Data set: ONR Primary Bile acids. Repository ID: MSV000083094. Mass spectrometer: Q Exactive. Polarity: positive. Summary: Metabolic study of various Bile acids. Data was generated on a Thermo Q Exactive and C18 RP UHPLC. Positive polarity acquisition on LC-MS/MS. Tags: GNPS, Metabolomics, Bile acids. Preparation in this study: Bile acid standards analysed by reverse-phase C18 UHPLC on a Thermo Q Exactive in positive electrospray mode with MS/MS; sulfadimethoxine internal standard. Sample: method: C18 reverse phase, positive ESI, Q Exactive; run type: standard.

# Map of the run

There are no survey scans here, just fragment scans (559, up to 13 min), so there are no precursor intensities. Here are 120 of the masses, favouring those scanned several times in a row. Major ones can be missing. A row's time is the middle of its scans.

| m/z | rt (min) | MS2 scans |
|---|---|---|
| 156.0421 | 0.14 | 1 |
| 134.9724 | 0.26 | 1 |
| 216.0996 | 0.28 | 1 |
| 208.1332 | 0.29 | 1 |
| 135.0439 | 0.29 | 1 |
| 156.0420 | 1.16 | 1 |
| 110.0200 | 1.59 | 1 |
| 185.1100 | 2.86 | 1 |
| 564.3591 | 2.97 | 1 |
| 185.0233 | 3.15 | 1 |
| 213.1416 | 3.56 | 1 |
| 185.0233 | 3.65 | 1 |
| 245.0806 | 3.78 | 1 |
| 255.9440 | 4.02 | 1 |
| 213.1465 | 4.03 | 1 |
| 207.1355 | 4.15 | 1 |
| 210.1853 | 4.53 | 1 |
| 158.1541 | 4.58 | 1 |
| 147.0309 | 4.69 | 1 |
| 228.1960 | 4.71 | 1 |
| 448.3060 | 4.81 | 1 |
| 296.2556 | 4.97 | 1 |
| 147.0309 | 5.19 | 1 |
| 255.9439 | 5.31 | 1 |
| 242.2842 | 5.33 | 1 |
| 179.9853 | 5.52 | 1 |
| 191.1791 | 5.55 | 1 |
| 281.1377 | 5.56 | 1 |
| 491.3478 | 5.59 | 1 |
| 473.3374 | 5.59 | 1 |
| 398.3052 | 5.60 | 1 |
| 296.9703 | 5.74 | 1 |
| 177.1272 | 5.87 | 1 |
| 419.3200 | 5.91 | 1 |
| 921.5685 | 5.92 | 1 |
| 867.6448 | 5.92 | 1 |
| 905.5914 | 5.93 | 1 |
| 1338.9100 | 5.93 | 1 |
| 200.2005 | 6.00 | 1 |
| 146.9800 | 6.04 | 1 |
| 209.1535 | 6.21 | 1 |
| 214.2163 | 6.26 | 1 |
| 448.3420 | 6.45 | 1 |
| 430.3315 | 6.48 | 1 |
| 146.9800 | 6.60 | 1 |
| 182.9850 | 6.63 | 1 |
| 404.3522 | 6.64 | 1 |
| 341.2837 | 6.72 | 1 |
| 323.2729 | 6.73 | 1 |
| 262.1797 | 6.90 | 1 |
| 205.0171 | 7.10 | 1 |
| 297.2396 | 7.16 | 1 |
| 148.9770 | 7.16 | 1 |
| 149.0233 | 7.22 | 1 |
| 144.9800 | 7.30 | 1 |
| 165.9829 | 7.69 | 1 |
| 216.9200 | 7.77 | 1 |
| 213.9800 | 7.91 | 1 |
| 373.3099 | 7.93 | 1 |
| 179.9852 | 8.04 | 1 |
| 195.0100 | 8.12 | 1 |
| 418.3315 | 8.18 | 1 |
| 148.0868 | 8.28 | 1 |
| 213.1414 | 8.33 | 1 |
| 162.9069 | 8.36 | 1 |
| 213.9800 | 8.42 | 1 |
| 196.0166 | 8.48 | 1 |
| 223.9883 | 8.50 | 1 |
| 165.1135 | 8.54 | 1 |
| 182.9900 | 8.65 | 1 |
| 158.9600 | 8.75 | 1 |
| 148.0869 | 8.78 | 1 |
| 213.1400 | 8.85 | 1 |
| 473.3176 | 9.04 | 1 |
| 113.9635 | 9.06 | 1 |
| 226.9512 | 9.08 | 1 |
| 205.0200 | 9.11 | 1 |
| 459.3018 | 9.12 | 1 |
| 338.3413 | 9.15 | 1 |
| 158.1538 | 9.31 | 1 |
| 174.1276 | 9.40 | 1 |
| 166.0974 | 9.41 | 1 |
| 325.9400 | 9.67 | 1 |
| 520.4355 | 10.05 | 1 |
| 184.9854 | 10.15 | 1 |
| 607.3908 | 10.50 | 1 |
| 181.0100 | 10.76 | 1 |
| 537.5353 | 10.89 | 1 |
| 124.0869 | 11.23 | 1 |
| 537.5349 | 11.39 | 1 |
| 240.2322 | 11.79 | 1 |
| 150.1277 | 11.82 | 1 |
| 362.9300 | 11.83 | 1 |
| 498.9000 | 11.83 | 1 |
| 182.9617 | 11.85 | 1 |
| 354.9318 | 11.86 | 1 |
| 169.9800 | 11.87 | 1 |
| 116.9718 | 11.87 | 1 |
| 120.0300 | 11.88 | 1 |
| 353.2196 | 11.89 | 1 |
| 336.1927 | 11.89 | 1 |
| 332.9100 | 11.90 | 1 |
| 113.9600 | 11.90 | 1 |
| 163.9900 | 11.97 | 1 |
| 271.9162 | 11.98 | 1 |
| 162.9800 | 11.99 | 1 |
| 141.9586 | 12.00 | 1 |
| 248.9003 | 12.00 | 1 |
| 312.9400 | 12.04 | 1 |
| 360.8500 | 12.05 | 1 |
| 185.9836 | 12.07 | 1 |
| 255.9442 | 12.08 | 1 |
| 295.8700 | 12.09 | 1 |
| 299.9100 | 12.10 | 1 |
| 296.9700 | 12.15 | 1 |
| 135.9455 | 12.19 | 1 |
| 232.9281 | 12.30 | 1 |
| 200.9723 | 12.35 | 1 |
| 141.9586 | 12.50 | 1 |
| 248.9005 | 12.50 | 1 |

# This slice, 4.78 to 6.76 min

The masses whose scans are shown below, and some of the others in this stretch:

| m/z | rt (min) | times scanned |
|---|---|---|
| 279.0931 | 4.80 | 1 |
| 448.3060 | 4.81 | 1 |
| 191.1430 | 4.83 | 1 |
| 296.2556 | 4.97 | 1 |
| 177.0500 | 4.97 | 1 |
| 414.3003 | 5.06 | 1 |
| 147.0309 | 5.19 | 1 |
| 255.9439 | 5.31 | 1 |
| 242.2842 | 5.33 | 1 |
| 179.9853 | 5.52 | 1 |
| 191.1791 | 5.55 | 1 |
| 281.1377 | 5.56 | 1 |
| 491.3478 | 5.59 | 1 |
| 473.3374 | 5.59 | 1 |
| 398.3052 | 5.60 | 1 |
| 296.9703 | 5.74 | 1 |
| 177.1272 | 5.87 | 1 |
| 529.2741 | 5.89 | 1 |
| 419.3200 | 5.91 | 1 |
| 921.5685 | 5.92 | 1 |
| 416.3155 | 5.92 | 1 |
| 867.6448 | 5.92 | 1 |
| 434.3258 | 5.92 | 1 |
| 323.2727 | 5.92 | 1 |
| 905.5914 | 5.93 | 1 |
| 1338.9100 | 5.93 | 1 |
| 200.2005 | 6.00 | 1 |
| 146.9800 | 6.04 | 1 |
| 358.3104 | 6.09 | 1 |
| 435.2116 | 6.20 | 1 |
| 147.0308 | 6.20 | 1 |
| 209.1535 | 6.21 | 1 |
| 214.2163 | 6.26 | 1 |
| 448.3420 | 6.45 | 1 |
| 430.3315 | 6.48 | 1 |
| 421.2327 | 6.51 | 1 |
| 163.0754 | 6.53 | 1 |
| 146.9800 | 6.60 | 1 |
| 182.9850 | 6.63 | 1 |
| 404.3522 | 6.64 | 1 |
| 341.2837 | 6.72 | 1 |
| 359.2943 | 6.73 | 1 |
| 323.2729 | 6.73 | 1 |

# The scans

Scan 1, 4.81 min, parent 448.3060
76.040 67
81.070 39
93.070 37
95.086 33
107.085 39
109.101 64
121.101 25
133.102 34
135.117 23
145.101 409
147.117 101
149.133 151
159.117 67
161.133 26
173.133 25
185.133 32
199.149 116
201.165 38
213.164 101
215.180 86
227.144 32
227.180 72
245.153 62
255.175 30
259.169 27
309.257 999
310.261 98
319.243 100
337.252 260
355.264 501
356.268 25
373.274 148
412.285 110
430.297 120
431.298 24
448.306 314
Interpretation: Composition C26H42NO5+; not identified further. Likely class: Steroids and steroid derivatives.
Annotated peaks: 448.306 precursor; 430.297 C26H40NO4+ loss of H2O; 412.285 C26H38NO3+ loss of 2 H2O; 373.274 C24H37O3+ loss of C2H5NO2; 355.264 C24H35O2+ loss of C2H7NO3; 337.252 C24H33O+; 319.243 C24H31+; 309.257 C23H33+; 227.180 C17H23+; 215.180 C16H23+; 213.164 C16H21+; 199.149 C15H19+; 159.117 C12H15+; 149.133 C11H17+; 147.117 C11H15+; 145.101 C11H13+; 109.101 C8H13+; 76.040 C2H6NO2+

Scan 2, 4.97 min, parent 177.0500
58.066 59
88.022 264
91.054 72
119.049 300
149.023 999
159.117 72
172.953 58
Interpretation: Formula: undetermined. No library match.

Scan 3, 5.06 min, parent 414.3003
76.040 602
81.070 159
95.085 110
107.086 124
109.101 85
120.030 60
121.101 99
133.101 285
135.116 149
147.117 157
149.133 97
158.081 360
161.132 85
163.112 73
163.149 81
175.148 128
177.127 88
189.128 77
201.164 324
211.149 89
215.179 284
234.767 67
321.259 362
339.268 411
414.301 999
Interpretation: Composition C26H40NO3+; not identified further. Likely class: Steroids and steroid derivatives.
Annotated peaks: 414.301 precursor; 339.268 C24H35O+ loss of C2H5NO2; 321.259 C24H33+ loss of C2H7NO3; 215.179 C16H23+; 211.149 C16H19+; 201.164 C15H21+; 189.128 C13H17O+; 177.127 C12H17O+; 175.148 C13H19+; 163.149 C12H19+; 163.112 C11H15O+; 161.132 C12H17+; 158.081 C7H12NO3+; 149.133 C11H17+; 147.117 C11H15+; 135.116 C10H15+; 133.101 C10H13+; 121.101 C9H13+; 109.101 C8H13+; 107.086 C8H11+; 95.085 C7H11+; 81.070 C6H9+; 76.040 C2H6NO2+

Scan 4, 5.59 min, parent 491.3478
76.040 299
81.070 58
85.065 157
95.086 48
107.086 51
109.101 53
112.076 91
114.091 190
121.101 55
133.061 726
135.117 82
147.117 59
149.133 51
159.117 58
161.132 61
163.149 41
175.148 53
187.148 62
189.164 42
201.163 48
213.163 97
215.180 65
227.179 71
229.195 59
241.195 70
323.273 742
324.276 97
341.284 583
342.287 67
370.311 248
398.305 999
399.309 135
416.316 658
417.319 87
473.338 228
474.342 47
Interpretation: Ion C28H47N2O5+, likely [M+H]+ of C28H46N2O5; structure open. Likely class: Steroids and steroid derivatives.
Structure candidates for C28H46N2O5 [M+H]+, most likely first: 0.08 CC(CCC(=O)NCC(=O)NCC(=O)O)C1CCC2C3CCC4CC(O)CCC4(C)C3CCC12C (in silico); 0.06 CC(CCC(=O)NCC(=O)O)C1CCC2C3CCC4CC(NCC(=O)O)CCC4(C)C3CCC12C; 0.86 not listed
Annotated peaks: 473.338 C28H45N2O4+ loss of H2O; 416.316 C26H42NO3+ loss of C2H5NO2; 398.305 C26H40NO2+ loss of C2H7NO3; 370.311 C25H40NO+; 341.284 C24H37O+; 323.273 C24H35+; 241.195 C18H25+; 229.195 C17H25+; 227.179 C17H23+; 215.180 C16H23+; 213.163 C16H21+; 201.163 C15H21+; 189.164 C14H21+; 187.148 C14H19+; 175.148 C13H19+; 163.149 C12H19+; 161.132 C12H17+; 159.117 C12H15+; 149.133 C11H17+; 147.117 C11H15+; 135.117 C10H15+; 133.061 C4H9N2O3+; 121.101 C9H13+; 114.091 C6H12NO+; 112.076 C6H10NO+; 109.101 C8H13+; 107.086 C8H11+; 95.086 C7H11+; 85.065 C5H9O+; 81.070 C6H9+; 76.040 C2H6NO2+

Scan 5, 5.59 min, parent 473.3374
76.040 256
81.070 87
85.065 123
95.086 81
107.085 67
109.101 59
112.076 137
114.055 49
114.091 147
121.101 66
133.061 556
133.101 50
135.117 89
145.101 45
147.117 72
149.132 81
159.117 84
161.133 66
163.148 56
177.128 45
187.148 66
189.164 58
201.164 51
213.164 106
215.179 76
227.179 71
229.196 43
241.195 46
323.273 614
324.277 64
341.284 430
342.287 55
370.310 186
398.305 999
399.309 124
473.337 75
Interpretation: Appears at about the same time as scan 4, and the two masses fit one molecule, C28H46N2O5, as [M+H]+ there and [M+H-H2O]+ here. [M+H-H2O]+ of C28H46N2O5; probably CC(CCC(=O)NCC(=O)O)C1CCC2C3CCC4CC(NCC(=O)O)CCC4(C)C3CCC12C or a near isomer. Likely class: Steroids and steroid derivatives.
Structure candidates for C28H46N2O5 [M+H-H2O]+, most likely first: 0.21 CC(CCC(=O)NCC(=O)O)C1CCC2C3CCC4CC(NCC(=O)O)CCC4(C)C3CCC12C; 0.04 CC(CCC(=O)NCC(=O)NCC(=O)O)C1CCC2C3CCC4CC(O)CCC4(C)C3CCC12C (in silico); 0.75 not listed
Annotated peaks: 473.337 precursor; 398.305 C26H40NO2+ loss of C2H5NO2; 370.310 C25H40NO+; 341.284 C24H37O+; 323.273 C24H35+; 241.195 C18H25+; 229.196 C17H25+; 227.179 C17H23+; 215.179 C16H23+; 213.164 C16H21+; 201.164 C15H21+; 189.164 C14H21+; 187.148 C14H19+; 177.128 C12H17O+; 163.148 C12H19+; 161.133 C12H17+; 159.117 C12H15+; 149.132 C11H17+; 147.117 C11H15+; 145.101 C11H13+; 135.117 C10H15+; 133.101 C10H13+; 133.061 C4H9N2O3+; 121.101 C9H13+; 114.091 C6H12NO+; 114.055 C5H8NO2+; 112.076 C6H10NO+; 109.101 C8H13+; 107.085 C8H11+; 95.086 C7H11+; 85.065 C5H9O+; 81.070 C6H9+; 76.040 C2H6NO2+

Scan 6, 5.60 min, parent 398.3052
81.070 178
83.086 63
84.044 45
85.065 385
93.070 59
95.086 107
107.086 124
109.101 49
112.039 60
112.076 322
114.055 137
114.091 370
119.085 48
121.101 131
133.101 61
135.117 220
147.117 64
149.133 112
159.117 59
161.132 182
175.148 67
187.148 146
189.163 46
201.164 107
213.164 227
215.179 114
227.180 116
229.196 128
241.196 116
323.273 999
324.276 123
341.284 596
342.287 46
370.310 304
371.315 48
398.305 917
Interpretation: Composition C26H40NO2+; not identified further.
Annotated peaks: 398.305 precursor; 370.310 C25H40NO+ loss of CO; 341.284 C24H37O+ loss of C2H3NO; 323.273 C24H35+ loss of C2H5NO2; 241.196 C18H25+; 229.196 C17H25+; 227.180 C17H23+; 215.179 C16H23+; 213.164 C16H21+; 201.164 C15H21+; 189.163 C14H21+; 187.148 C14H19+; 175.148 C13H19+; 161.132 C12H17+; 159.117 C12H15+; 149.133 C11H17+; 147.117 C11H15+; 135.117 C10H15+; 133.101 C10H13+; 121.101 C9H13+; 119.085 C9H11+; 114.091 C6H12NO+; 114.055 C5H8NO2+; 112.076 C6H10NO+; 112.039 C5H6NO2+; 109.101 C8H13+; 107.086 C8H11+; 95.086 C7H11+; 93.070 C7H9+; 85.065 C5H9O+; 84.044 C4H6NO+; 83.086 C6H11+; 81.070 C6H9+

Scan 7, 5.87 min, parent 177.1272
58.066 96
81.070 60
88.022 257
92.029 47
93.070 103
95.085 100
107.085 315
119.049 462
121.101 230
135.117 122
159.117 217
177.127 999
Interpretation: Composition C12H17O+; not identified further.
Annotated peaks: 177.127 precursor; 159.117 C12H15+ loss of H2O; 135.117 C10H15+ loss of C2H2O; 121.101 C9H13+ loss of C3H4O; 119.049 C8H7O+ loss of C4H10; 107.085 C8H11+ loss of C4H6O; 95.085 C7H11+ loss of C5H6O; 93.070 C7H9+ loss of C5H8O; 81.070 C6H9+ loss of C6H8O

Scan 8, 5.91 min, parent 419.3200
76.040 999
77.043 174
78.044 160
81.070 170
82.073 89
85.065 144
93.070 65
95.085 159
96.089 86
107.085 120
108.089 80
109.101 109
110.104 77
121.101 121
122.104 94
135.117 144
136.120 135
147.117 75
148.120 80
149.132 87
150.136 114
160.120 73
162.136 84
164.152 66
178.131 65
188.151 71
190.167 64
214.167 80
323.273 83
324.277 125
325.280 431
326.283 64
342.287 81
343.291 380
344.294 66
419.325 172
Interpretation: Formula: undetermined. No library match.

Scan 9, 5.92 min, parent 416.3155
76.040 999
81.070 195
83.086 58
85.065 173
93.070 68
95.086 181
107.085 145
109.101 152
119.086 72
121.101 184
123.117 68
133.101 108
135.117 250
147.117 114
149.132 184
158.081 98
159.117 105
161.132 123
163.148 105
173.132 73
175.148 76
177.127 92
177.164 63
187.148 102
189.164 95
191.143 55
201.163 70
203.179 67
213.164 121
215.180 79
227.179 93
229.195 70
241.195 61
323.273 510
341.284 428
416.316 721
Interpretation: Composition C26H42NO3+; not identified further. Likely class: Steroids and steroid derivatives.
Annotated peaks: 416.316 precursor; 341.284 C24H37O+ loss of C2H5NO2; 323.273 C24H35+ loss of C2H7NO3; 241.195 C18H25+; 229.195 C17H25+; 227.179 C17H23+; 215.180 C16H23+; 213.164 C16H21+; 203.179 C15H23+; 201.163 C15H21+; 191.143 C13H19O+; 189.164 C14H21+; 187.148 C14H19+; 177.164 C13H21+; 177.127 C12H17O+; 175.148 C13H19+; 173.132 C13H17+; 163.148 C12H19+; 161.132 C12H17+; 159.117 C12H15+; 158.081 C7H12NO3+; 149.132 C11H17+; 147.117 C11H15+; 135.117 C10H15+; 133.101 C10H13+; 123.117 C9H15+; 121.101 C9H13+; 119.086 C9H11+; 109.101 C8H13+; 107.085 C8H11+; 95.086 C7H11+; 93.070 C7H9+; 85.065 C5H9O+; 83.086 C6H11+; 81.070 C6H9+; 76.040 C2H6NO2+

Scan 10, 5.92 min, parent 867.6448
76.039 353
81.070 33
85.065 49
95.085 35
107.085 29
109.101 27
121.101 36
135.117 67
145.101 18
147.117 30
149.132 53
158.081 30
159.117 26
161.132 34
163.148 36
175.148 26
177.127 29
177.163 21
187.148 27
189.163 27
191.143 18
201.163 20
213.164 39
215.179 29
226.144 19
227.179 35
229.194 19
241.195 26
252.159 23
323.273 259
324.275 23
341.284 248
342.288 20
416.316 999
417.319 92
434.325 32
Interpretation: Composition C52H87N2O8+; not identified further. Likely class: Steroids and steroid derivatives.
Annotated peaks: 416.316 C26H42NO3+; 341.284 C24H37O+; 323.273 C24H35+; 149.132 C11H17+; 135.117 C10H15+; 85.065 C5H9O+; 76.039 C2H6NO2+

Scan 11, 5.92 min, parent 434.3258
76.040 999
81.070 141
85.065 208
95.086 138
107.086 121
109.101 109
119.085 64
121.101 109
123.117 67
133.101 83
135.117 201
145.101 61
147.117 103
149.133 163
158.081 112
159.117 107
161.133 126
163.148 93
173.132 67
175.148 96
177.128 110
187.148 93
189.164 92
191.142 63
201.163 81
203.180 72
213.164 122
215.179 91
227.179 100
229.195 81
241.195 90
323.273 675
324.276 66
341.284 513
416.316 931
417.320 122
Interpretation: Putatively Glycolithocholic acid (C26H43NO4, [M+H]+): CC(CCC(=O)NCC(=O)O)C1CCC2C3CCC4CC(O)CCC4(C)C3CCC12C No standard was run, so an isomer is possible.
Annotated peaks: 416.316 C26H42NO3+ loss of H2O; 341.284 C24H37O+ loss of C2H7NO3; 323.273 C24H35+; 241.195 C18H25+; 227.179 C17H23+; 215.179 C16H23+; 213.164 C16H21+; 203.180 C15H23+; 201.163 C15H21+; 189.164 C14H21+; 187.148 C14H19+; 175.148 C13H19+; 173.132 C13H17+; 163.148 C12H19+; 161.133 C12H17+; 159.117 C12H15+; 158.081 C7H12NO3+ (*C(C)CCC(=O)NCC(=O)O); 149.133 C11H17+; 147.117 C11H15+; 145.101 C11H13+; 135.117 C10H15+; 133.101 C10H13+; 123.117 C9H15+; 121.101 C9H13+; 119.085 C9H11+; 109.101 C8H13+; 107.086 C8H11+; 95.086 C7H11+; 85.065 C5H9O+; 81.070 C6H9+; 76.040 C2H6NO2+

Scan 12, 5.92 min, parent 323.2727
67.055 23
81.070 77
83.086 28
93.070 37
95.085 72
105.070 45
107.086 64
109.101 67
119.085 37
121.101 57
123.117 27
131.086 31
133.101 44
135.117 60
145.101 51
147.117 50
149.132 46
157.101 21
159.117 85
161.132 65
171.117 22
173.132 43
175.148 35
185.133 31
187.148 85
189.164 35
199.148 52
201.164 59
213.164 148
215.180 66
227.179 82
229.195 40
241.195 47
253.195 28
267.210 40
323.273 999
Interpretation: Composition C24H35+; not identified further.
Annotated peaks: 323.273 precursor; 267.210 C20H27+ loss of C4H8; 253.195 C19H25+ loss of C5H10; 241.195 C18H25+ loss of C6H10; 229.195 C17H25+ loss of C7H10; 227.179 C17H23+ loss of C7H12; 215.180 C16H23+; 213.164 C16H21+; 201.164 C15H21+; 199.148 C15H19+; 189.164 C14H21+; 187.148 C14H19+; 185.133 C14H17+; 175.148 C13H19+; 173.132 C13H17+; 171.117 C13H15+; 161.132 C12H17+; 159.117 C12H15+; 157.101 C12H13+; 149.132 C11H17+; 147.117 C11H15+; 145.101 C11H13+; 135.117 C10H15+; 133.101 C10H13+; 131.086 C10H11+; 123.117 C9H15+; 121.101 C9H13+; 119.085 C9H11+; 109.101 C8H13+; 107.086 C8H11+; 105.070 C8H9+; 95.085 C7H11+; 93.070 C7H9+; 83.086 C6H11+; 81.070 C6H9+; 67.055 C5H7+

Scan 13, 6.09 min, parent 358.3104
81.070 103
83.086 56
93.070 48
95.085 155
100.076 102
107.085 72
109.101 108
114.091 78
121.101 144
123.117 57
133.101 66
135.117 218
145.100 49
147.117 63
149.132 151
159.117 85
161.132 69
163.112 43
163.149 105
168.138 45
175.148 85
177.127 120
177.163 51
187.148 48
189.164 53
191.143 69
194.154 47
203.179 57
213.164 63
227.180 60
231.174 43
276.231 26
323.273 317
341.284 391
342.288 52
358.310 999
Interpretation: [M+H-H2O]+ of C24H41NO2; a weak lead is CC(CCC(N)=O)C1CCC2C3CCC4CC(O)CCC4(C)C3CCC12C or something close to it.
Structure candidates for C24H41NO2 [M+H-H2O]+, most likely first: 0.28 CC(CCC(N)=O)C1CCC2C3CCC4CC(O)CCC4(C)C3CCC12C; 0.16 CC(CCC(N)=O)C1CCC2C3C(O)CC4CCCCC4(C)C3CCC12C; 0.56 not listed
Annotated peaks: 358.310 precursor; 341.284 C24H37O+ loss of NH3; 323.273 C24H35+ loss of H2O + NH3; 276.231 C18H30NO+ loss of C6H10; 231.174 C16H23O+; 227.180 C17H23+; 213.164 C16H21+; 203.179 C15H23+; 194.154 C12H20NO+; 191.143 C13H19O+; 189.164 C14H21+; 187.148 C14H19+; 177.163 C13H21+; 177.127 C12H17O+; 175.148 C13H19+; 168.138 C10H18NO+; 163.149 C12H19+; 163.112 C11H15O+; 161.132 C12H17+; 159.117 C12H15+; 149.132 C11H17+; 147.117 C11H15+; 145.100 C11H13+; 135.117 C10H15+; 133.101 C10H13+; 123.117 C9H15+; 121.101 C9H13+; 114.091 C6H12NO+; 109.101 C8H13+; 107.085 C8H11+; 100.076 C5H10NO+; 95.085 C7H11+; 93.070 C7H9+; 83.086 C6H11+; 81.070 C6H9+

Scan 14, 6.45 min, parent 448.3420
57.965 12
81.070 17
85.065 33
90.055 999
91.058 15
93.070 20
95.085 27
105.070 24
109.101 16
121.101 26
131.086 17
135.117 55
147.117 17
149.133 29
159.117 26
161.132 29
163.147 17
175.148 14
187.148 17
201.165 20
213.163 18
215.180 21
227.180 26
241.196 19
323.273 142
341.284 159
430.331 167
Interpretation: Level 3: related to the [M+H]+ ion of Lithocholyl-proline, CC(CCC(=O)N1CCCC1C(=O)O)C1CCC2C3CCC4CC(O)CCC4(C)C3CCC12C, with -C2H2 (-26.0157 Da). That gives C27H45NO4 ([M+H]+). Most simply C2H2 fewer, position undetermined. The scaffold is a hypothesis.
Annotated peaks: 430.331 C27H44NO3+ loss of H2O; 341.284 C24H37O+; 323.273 C24H35+; 241.196 C18H25+; 227.180 C17H23+; 215.180 C16H23+; 213.163 C16H21+; 201.165 C15H21+; 187.148 C14H19+; 175.148 C13H19+; 161.132 C12H17+; 159.117 C12H15+; 149.133 C11H17+; 147.117 C11H15+; 135.117 C10H15+; 131.086 C10H11+; 121.101 C9H13+; 109.101 C8H13+; 105.070 C8H9+; 95.085 C7H11+; 93.070 C7H9+; 90.055 C3H8NO2+; 81.070 C6H9+

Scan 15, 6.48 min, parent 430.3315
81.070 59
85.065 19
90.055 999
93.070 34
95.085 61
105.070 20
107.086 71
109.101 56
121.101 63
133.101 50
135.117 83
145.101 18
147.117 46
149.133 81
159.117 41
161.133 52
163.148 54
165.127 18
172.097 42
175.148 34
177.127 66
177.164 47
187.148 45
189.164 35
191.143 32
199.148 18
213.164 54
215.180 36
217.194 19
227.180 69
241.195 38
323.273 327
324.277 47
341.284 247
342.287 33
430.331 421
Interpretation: Elutes with scan 14, and together they fit one molecule, C27H45NO4, as [M+H]+ there and [M+H-H2O]+ here. The ion is then C27H44NO3+.
Annotated peaks: 430.331 precursor; 341.284 C24H37O+ loss of C3H7NO2; 323.273 C24H35+; 227.180 C17H23+; 213.164 C16H21+; 187.148 C14H19+; 177.164 C13H21+; 177.127 C12H17O+; 172.097 C8H14NO3+; 163.148 C12H19+; 161.133 C12H17+; 159.117 C12H15+; 149.133 C11H17+; 147.117 C11H15+; 135.117 C10H15+; 133.101 C10H13+; 121.101 C9H13+; 109.101 C8H13+; 107.086 C8H11+; 95.085 C7H11+; 90.055 C3H8NO2+; 81.070 C6H9+

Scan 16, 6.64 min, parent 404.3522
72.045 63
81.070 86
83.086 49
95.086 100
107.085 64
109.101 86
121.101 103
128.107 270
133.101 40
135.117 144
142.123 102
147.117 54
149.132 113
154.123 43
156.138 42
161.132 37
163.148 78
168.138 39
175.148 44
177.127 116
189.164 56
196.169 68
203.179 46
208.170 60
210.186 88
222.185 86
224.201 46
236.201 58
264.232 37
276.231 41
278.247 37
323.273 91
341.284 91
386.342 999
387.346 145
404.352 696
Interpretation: [M+H]+ of C26H45NO2; a weak lead is CC(CCC(=O)N(C)C)C1CCC2C3CCC4CC(O)CCC4(C)C3CCC12C or something close to it. Likely class: Steroids and steroid derivatives.
Structure candidates for C26H45NO2 [M+H]+, most likely first: 0.36 CC(CCC(=O)N(C)C)C1CCC2C3CCC4CC(O)CCC4(C)C3CCC12C; 0.64 not listed
Annotated peaks: 404.352 precursor; 386.342 C26H44NO+ loss of H2O; 341.284 C24H37O+; 323.273 C24H35+; 236.201 C15H26NO+; 224.201 C14H26NO+; 222.185 C14H24NO+; 210.186 C13H24NO+; 208.170 C13H22NO+; 203.179 C15H23+; 196.169 C12H22NO+; 189.164 C14H21+; 177.127 C12H17O+; 175.148 C13H19+; 163.148 C12H19+; 156.138 C9H18NO+; 154.123 C9H16NO+; 149.132 C11H17+; 147.117 C11H15+; 142.123 C8H16NO+; 135.117 C10H15+; 128.107 C7H14NO+; 121.101 C9H13+; 109.101 C8H13+; 107.085 C8H11+; 95.086 C7H11+; 83.086 C6H11+; 81.070 C6H9+; 72.045 C3H6NO+

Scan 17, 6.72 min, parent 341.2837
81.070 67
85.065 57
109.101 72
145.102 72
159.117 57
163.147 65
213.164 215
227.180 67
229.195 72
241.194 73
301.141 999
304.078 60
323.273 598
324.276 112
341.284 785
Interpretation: Composition C24H37O+; not identified further.

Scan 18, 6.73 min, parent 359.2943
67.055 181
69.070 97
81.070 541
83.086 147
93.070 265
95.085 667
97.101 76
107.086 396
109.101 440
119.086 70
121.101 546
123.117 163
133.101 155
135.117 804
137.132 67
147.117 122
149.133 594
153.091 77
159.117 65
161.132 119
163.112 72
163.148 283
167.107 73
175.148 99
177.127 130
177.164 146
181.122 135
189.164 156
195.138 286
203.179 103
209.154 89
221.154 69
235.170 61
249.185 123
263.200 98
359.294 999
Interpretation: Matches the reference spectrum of Lithocholic acid. Formula C24H40O3, ion [M+H-H2O]+, structure CC(CCC(=O)O)C1CCC2C3CCC4CC(O)CCC4(C)C3CCC12C. Regioisomers cannot be ruled out by MS2.
Annotated peaks: 359.294 precursor; 263.200 C17H27O2+ loss of C7H12; 249.185 C16H25O2+; 235.170 C15H23O2+; 221.154 C14H21O2+; 209.154 C13H21O2+; 203.179 C15H23+; 195.138 C12H19O2+; 189.164 C14H21+; 181.122 C11H17O2+; 177.164 C13H21+; 177.127 C12H17O+; 175.148 C13H19+; 167.107 C10H15O2+; 163.148 C12H19+; 163.112 C11H15O+; 161.132 C12H17+; 159.117 C12H15+; 153.091 C9H13O2+; 149.133 C11H17+; 147.117 C11H15+; 137.132 C10H17+; 135.117 C10H15+; 133.101 C10H13+; 123.117 C9H15+; 121.101 C9H13+; 119.086 C9H11+; 109.101 C8H13+; 107.086 C8H11+; 97.101 C7H13+; 95.085 C7H11+; 93.070 C7H9+; 83.086 C6H11+; 81.070 C6H9+; 69.070 C5H9+; 67.055 C5H7+

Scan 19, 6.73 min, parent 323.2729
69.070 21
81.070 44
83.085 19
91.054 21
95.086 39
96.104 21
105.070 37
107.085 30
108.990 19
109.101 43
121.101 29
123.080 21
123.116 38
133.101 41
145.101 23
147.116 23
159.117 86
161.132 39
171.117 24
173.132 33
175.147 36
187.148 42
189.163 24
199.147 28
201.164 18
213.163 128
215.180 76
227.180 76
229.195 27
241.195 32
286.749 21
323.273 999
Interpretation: Composition C24H35+; not identified further.
Annotated peaks: 323.273 precursor; 241.195 C18H25+ loss of C6H10; 229.195 C17H25+ loss of C7H10; 227.180 C17H23+ loss of C7H12; 215.180 C16H23+; 213.163 C16H21+; 201.164 C15H21+; 199.147 C15H19+; 189.163 C14H21+; 187.148 C14H19+; 175.147 C13H19+; 173.132 C13H17+; 171.117 C13H15+; 161.132 C12H17+; 159.117 C12H15+; 147.116 C11H15+; 145.101 C11H13+; 133.101 C10H13+; 123.116 C9H15+; 121.101 C9H13+; 109.101 C8H13+; 107.085 C8H11+; 105.070 C8H9+; 95.086 C7H11+; 91.054 C7H7+; 83.085 C6H11+; 81.070 C6H9+; 69.070 C5H9+

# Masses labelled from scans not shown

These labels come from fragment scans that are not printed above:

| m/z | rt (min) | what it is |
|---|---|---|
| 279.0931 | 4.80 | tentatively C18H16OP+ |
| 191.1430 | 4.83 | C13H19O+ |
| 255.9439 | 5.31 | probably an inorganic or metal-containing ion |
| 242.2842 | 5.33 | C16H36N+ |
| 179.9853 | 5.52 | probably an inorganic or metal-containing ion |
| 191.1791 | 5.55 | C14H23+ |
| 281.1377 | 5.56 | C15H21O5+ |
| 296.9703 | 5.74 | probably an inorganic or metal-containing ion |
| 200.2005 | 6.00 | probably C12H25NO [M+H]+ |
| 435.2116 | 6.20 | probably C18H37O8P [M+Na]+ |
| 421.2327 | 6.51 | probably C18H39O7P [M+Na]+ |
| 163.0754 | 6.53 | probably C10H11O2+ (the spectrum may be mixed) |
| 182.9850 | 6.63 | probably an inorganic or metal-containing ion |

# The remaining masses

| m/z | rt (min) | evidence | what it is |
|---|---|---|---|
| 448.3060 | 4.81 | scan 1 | C26H42NO5+ |
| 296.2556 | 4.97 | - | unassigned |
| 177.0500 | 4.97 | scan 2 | unassigned |
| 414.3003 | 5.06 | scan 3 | C26H40NO3+ |
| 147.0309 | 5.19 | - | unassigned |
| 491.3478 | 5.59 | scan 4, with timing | probably [M+H]+ of the molecule that gives 473.3374 (C28H46N2O5) |
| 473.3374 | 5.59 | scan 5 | likely CC(CCC(=O)NCC(=O)O)C1CCC2C3CCC4CC(NCC(=O)O)CCC4(C)C3CCC12C or an isomer, C28H46N2O5 [M+H-H2O]+ |
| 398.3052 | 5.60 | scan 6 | C26H40NO2+ |
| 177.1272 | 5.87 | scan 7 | C12H17O+ |
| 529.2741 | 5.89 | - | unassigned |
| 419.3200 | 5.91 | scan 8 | unassigned |
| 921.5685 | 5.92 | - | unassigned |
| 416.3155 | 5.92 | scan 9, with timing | probably [M+H-H2O]+ of the molecule that gives 434.3258 (putatively Glycolithocholic acid) |
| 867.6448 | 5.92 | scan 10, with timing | probably [2M+H]+ of the molecule that gives 434.3258 (putatively Glycolithocholic acid) |
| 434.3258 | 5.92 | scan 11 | putatively Glycolithocholic acid, C26H43NO4 [M+H]+ |
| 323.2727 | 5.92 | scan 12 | C24H35+ |
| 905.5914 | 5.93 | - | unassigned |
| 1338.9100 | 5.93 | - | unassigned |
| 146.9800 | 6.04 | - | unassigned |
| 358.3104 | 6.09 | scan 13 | tentatively CC(CCC(N)=O)C1CCC2C3CCC4CC(O)CCC4(C)C3CCC12C or an isomer, C24H41NO2 [M+H-H2O]+ |
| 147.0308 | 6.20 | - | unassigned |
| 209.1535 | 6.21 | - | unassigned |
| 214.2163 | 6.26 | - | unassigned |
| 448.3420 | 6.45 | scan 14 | probably C27H45NO4 [M+H]+ |
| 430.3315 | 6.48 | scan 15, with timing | probably [M+H-H2O]+ of the molecule that gives 448.3420 (C27H45NO4) |
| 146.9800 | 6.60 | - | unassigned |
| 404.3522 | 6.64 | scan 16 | tentatively CC(CCC(=O)N(C)C)C1CCC2C3CCC4CC(O)CCC4(C)C3CCC12C or an isomer, C26H45NO2 [M+H]+ |
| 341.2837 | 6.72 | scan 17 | probably C24H37O+ |
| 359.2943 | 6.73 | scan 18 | putatively Lithocholic acid, C24H40O3 [M+H-H2O]+ |
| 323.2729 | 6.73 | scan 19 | C24H35+ |

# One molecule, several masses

- At 5.59 min, 2 masses probably come from one molecule, likely CC(CCC(=O)NCC(=O)O)C1CCC2C3CCC4CC(NCC(=O)O)CCC4(C)C3CCC12C or an isomer (C28H46N2O5): 473.3374 [M+H-H2O]+ and 491.3478 [M+H]+.
- At 5.92 min, 3 masses probably come from one molecule, putatively Glycolithocholic acid (C26H43NO4): 434.3258 [M+H]+, 416.3155 [M+H-H2O]+ and 867.6448 [2M+H]+.
- At 6.45 min, 2 masses probably come from one molecule, C27H45NO4: 448.3420 [M+H]+ and 430.3315 [M+H-H2O]+.